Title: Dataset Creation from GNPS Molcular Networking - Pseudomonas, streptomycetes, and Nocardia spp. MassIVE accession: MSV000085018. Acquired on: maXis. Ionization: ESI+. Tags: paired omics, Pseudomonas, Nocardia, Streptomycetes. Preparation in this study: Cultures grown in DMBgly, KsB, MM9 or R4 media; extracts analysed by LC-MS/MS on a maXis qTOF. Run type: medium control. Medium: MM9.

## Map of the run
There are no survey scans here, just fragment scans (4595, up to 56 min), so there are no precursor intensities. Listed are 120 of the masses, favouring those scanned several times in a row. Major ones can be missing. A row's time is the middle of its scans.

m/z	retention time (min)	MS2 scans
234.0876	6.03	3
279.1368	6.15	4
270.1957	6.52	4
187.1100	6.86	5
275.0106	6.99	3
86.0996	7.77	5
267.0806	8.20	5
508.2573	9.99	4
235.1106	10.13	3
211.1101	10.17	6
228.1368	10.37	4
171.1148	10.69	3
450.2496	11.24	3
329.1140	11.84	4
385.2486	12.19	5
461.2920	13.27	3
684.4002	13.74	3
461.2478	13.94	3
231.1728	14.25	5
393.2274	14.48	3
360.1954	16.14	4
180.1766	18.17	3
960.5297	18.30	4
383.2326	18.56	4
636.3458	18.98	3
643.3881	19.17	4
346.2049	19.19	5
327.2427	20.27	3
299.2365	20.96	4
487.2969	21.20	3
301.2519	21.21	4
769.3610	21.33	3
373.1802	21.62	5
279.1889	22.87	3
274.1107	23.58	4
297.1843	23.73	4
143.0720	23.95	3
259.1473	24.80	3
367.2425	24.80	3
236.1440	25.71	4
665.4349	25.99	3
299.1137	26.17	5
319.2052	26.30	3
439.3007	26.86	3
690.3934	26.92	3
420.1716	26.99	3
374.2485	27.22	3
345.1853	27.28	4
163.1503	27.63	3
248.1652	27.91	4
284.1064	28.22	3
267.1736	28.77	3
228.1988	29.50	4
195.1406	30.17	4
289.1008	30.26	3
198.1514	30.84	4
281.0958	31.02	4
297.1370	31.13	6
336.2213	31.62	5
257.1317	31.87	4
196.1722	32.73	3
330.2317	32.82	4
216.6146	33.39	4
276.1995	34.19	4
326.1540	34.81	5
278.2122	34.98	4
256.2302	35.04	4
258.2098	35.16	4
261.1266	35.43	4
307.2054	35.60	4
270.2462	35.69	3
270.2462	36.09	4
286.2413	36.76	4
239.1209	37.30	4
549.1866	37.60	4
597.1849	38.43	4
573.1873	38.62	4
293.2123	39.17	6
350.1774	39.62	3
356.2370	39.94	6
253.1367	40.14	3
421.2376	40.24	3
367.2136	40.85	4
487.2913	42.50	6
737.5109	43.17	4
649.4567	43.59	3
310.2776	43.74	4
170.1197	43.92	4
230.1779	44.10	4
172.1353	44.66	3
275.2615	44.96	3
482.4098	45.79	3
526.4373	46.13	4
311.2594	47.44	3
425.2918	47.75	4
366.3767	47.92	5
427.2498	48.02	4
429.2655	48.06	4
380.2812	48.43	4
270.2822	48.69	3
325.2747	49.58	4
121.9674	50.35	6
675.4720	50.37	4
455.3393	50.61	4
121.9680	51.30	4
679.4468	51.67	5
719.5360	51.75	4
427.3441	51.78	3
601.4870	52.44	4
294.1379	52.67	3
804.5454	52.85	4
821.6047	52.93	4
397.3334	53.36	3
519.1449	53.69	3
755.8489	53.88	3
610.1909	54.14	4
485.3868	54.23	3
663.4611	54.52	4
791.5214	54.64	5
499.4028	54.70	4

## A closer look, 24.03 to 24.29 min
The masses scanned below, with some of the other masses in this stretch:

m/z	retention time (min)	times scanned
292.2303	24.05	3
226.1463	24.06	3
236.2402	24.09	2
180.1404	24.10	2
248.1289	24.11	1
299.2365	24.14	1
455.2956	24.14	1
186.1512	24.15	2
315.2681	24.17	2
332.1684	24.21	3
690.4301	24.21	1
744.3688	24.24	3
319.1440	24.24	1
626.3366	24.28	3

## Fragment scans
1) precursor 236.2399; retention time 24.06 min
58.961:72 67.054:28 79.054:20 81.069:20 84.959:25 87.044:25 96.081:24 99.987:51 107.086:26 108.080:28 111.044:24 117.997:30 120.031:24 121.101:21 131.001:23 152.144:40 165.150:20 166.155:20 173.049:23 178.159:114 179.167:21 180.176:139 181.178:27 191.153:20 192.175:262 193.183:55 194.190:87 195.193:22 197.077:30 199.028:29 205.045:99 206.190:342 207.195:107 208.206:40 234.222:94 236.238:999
Ion formula probably C16H30N+.
Fragment ions:
  236.238 precursor
  208.206 C14H26N+ loss of C2H4
  206.190 C14H24N+ loss of C2H6
  194.190 C13H24N+ loss of C3H6
  192.175 C13H22N+ loss of C3H8
  180.176 C12H22N+ loss of C4H8
  178.159 C12H20N+ loss of C4H10
  152.144 C10H18N+ loss of C6H12
  121.101 C9H13+ loss of C7H17N
  108.080 C7H10N+ loss of C9H20
  107.086 C8H11+ loss of C8H19N
  96.081 C6H10N+ loss of C10H20
  81.069 C6H9+ loss of C10H21N
  79.054 C6H7+ loss of C10H23N
  67.054 C5H7+ loss of C11H23N

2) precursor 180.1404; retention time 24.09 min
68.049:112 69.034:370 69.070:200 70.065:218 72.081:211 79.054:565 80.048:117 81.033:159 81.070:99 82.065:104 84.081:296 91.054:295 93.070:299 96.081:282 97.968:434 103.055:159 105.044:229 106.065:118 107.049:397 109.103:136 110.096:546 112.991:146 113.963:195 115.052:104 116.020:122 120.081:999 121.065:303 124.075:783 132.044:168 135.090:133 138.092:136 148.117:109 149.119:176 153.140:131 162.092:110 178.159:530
The ion is C11H18NO+.
Fragment ions:
  149.119 C10H15N+•
  138.092 C8H12NO+ loss of C3H6
  124.075 C7H10NO+ loss of C4H8
  121.065 C8H9O+ loss of C3H9N
  120.081 C8H10N+ loss of C3H8O
  110.096 C7H12N+ loss of C4H6O
  107.049 C7H7O+ loss of C4H11N
  106.065 C7H8N+ loss of C4H10O
  103.055 C8H7+
  96.081 C6H10N+ loss of C5H8O
  93.070 C7H9+ loss of C4H9NO
  91.054 C7H7+ loss of C4H11NO
  84.081 C5H10N+ loss of C6H8O
  82.065 C5H8N+ loss of C6H10O
  81.070 C6H9+ loss of C5H9NO
  81.033 C5H5O+ loss of C6H13N
  79.054 C6H7+ loss of C5H11NO
  72.081 C4H10N+ loss of C7H8O
  70.065 C4H8N+ loss of C7H10O
  69.070 C5H9+ loss of C6H9NO
  69.034 C4H5O+ loss of C7H13N
  68.049 C4H6N+ loss of C7H12O

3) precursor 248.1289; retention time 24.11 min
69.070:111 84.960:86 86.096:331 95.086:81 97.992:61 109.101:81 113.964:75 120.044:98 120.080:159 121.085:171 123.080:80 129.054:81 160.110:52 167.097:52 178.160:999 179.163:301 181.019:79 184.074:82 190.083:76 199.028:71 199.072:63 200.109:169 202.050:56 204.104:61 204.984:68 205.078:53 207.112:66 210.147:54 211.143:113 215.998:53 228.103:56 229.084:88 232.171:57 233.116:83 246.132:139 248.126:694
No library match. No confident formula. Small ions: 109.101 C8H13+, 95.086 C7H11+, 86.096 C5H12N+, 69.070 C5H9+.

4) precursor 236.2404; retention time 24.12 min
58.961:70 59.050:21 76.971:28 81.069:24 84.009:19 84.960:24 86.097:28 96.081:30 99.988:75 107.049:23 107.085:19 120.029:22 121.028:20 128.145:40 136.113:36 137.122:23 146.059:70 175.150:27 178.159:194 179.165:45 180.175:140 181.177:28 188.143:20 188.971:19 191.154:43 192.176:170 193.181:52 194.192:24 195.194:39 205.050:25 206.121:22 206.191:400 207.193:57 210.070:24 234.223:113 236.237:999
Ion formula probably C16H30N+.
Fragment ions:
  236.237 precursor
  206.191 C14H24N+ loss of C2H6
  192.176 C13H22N+ loss of C3H8
  180.175 C12H22N+ loss of C4H8
  178.159 C12H20N+ loss of C4H10
  107.085 C8H11+ loss of C8H19N
  96.081 C6H10N+ loss of C10H20
  86.097 C5H12N+ loss of C11H18
  81.069 C6H9+ loss of C10H21N

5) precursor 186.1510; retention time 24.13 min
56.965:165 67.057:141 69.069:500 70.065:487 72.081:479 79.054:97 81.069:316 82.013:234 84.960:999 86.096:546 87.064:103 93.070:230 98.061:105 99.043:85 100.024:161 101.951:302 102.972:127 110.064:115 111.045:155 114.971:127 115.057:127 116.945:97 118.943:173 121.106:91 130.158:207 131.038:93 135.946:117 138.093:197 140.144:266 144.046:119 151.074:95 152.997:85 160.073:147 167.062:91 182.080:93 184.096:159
Ion C10H20NO2+, likely [M+H]+ of C10H19NO2; structure open. Much of the strong signal is not assigned to this ion.

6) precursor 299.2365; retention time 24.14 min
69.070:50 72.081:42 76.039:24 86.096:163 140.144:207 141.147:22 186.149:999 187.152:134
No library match. Ranked ion formulas (unconfirmed): C16H31N2O3+, score 0.49. Small ions: 86.096 C5H12N+, 69.070 C5H9+.

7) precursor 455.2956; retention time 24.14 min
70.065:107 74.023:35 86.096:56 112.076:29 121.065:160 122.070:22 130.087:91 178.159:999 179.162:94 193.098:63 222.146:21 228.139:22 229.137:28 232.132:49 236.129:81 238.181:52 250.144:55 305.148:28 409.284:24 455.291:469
Ion formula probably C27H39N2O4+.
Fragment ions:
  455.291 precursor
  250.144 C14H20NO3+
  238.181 C14H24NO2+
  236.129 C13H18NO3+
  193.098 C10H13N2O2+
  178.159 C12H20N+
  130.087 C6H12NO2+
  121.065 C8H9O+
  86.096 C5H12N+
  70.065 C4H8N+

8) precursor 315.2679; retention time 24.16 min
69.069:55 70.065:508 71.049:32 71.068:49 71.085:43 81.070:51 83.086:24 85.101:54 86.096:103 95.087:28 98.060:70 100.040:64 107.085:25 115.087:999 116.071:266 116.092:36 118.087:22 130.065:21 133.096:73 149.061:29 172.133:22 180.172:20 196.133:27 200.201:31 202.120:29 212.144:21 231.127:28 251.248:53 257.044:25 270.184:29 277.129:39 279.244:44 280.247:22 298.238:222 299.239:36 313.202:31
Likely Ornithine-C12:0, CCCCCCCCCCCC(=O)NC(CCCN)C(=O)O or a close isomer (C17H34N2O3, [M+H]+). Likely class: Carboxylic acids and derivatives.
Fragment ions:
  298.238 C17H32NO3+ loss of NH3
  279.244 C17H31N2O+ loss of 2 H2O
  251.248 C16H31N2+ loss of CH2O2 + H2O
  116.071 C5H10NO2+ loss of C12H25NO
  115.087 C5H11N2O+
  100.040 C4H6NO2+
  98.060 C5H8NO+
  86.096 C5H12N+
  85.101 C6H13+
  81.070 C6H9+
  71.085 C5H11+
  70.065 C4H8N+
  69.069 C5H9+

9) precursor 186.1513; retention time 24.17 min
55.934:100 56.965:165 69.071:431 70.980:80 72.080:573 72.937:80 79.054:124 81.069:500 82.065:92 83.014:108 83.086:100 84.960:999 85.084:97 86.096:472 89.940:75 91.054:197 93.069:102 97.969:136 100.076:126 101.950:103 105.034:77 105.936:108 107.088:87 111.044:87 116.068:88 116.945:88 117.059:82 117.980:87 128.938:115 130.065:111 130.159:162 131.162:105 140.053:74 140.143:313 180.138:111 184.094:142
Ion formula probably C10H20NO2+.
Fragment ions:
  140.143 C9H18N+ loss of CH2O2
  130.159 C8H20N+ loss of C2O2
  100.076 C5H10NO+ loss of C5H10O
  91.054 C7H7+
  86.096 C5H12N+ loss of C5H8O2
  83.086 C6H11+ loss of C4H9NO2
  83.014 C4H3O2+
  82.065 C5H8N+ loss of C5H12O2
  81.069 C6H9+ loss of C4H11NO2
  79.054 C6H7+
  72.080 C4H10N+ loss of C6H10O2
  69.071 C5H9+ loss of C5H11NO2

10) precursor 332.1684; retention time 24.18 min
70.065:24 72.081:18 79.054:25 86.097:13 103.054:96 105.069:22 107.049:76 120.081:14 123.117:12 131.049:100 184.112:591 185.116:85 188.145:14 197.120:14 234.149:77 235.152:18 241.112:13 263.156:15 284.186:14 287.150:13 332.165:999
Ion C22H22NO2+, likely [M]+ of C22H22NO2; structure open.
Fragment ions:
  332.165 precursor
  184.112 C13H14N+ loss of C9H8O2
  131.049 C9H7O+
  107.049 C7H7O+
  103.054 C8H7+
  79.054 C6H7+
  70.065 C4H8N+

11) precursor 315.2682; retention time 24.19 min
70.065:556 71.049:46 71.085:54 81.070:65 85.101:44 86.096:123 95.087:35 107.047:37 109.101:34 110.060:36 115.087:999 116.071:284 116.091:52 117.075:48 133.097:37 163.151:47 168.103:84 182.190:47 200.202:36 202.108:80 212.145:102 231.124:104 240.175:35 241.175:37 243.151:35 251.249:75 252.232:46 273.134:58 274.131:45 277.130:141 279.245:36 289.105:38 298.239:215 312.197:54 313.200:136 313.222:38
Likely Ornithine-C12:0, CCCCCCCCCCCC(=O)NC(CCCN)C(=O)O or a close isomer (C17H34N2O3, [M+H]+). Likely class: Carboxylic acids and derivatives.
Fragment ions:
  298.239 C17H32NO3+ loss of NH3
  252.232 C16H30NO+ loss of CH5NO2
  251.249 C16H31N2+ loss of CH2O2 + H2O
  182.190 C12H24N+ loss of C5H11NO3
  116.071 C5H10NO2+ loss of C12H25NO
  115.087 C5H11N2O+
  86.096 C5H12N+
  85.101 C6H13+
  81.070 C6H9+
  71.085 C5H11+
  71.049 C4H7O+
  70.065 C4H8N+

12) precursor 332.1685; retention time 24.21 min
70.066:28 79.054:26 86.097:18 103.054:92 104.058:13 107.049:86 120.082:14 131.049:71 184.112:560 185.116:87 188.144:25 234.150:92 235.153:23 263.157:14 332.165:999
Ion C22H22NO2+, likely [M]+ of C22H22NO2; structure open. Likely class: Phenylpropanoic acids.
Fragment ions:
  332.165 precursor
  184.112 C13H14N+ loss of C9H8O2
  131.049 C9H7O+
  107.049 C7H7O+
  103.054 C8H7+
  79.054 C6H7+
  70.066 C4H8N+

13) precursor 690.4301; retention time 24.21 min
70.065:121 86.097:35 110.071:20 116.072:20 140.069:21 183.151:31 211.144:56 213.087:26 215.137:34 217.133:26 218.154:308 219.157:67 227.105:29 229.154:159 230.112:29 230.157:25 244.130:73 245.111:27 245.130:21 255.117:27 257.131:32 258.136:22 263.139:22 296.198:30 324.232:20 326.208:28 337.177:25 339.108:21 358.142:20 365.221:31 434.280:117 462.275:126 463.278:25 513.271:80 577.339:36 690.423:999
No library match. No confident formula. Small ions: 110.071 C5H8N3+, 86.097 C5H12N+, 70.065 C4H8N+.

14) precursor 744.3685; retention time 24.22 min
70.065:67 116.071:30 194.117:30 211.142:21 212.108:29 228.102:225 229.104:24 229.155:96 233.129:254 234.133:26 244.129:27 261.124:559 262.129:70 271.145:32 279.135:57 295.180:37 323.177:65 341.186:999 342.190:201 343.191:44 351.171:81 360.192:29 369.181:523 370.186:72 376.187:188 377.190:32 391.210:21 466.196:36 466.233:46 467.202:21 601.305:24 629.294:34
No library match. No confident formula. Small ions: 70.065 C4H8N+.

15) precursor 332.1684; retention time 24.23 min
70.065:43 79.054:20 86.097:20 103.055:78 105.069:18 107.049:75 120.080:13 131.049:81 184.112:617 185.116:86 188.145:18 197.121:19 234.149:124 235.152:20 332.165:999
Ion C22H22NO2+, likely [M]+ of C22H22NO2; structure open. Likely class: Phenylpropanoic acids.
Fragment ions:
  332.165 precursor
  184.112 C13H14N+ loss of C9H8O2
  131.049 C9H7O+
  107.049 C7H7O+
  103.055 C8H7+
  70.065 C4H8N+

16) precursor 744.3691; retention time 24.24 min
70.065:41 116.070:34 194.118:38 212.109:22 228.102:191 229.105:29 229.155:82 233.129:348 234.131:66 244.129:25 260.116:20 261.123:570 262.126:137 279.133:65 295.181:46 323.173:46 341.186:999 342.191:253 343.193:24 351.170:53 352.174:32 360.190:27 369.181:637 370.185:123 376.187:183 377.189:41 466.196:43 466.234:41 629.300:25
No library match. No confident formula.

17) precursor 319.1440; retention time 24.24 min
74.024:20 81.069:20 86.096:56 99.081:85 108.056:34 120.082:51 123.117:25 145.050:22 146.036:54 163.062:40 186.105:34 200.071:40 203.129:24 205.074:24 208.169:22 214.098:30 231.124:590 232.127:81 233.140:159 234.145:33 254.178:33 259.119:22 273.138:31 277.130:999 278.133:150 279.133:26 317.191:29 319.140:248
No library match. Ranked ion formulas (unconfirmed): C15H19N4O4+, score 0.26. Losses from the precursor: C2H2O to 277.130, C3H2O3 to 233.140. Small ions: 99.081 C6H11O+, 86.096 C5H12N+.

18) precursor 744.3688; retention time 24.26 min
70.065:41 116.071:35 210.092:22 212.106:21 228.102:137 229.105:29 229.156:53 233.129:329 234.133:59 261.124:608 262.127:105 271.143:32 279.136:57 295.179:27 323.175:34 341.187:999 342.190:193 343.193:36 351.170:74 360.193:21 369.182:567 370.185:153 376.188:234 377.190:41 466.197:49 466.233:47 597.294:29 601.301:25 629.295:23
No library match. No confident formula.

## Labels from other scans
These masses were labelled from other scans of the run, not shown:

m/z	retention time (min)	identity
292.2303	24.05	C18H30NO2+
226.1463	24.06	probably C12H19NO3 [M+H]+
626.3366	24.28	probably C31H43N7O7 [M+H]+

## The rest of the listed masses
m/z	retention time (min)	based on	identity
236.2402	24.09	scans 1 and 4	tentatively C16H30N+
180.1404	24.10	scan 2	C11H18NO+
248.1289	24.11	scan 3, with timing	probably [M+Na]+ of the molecule that gives 226.1463 (C12H19NO3)
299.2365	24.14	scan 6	unknown
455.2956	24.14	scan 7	tentatively C27H39N2O4+
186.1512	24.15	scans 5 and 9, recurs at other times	probably C10H19NO2 [M+H]+ (the spectrum may be mixed) (perhaps background, or a peak's tail)
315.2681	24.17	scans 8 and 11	likely Ornithine-C12:0 or an isomer, C17H34N2O3 [M+H]+
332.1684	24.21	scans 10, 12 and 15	probably C22H22NO2 [M]+
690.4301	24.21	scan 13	unknown
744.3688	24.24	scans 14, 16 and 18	unknown
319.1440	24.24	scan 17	unknown

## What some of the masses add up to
- At 24.06 min, 2 masses probably come from one molecule, C12H19NO3: 226.1463 [M+H]+ and 248.1289 [M+Na]+.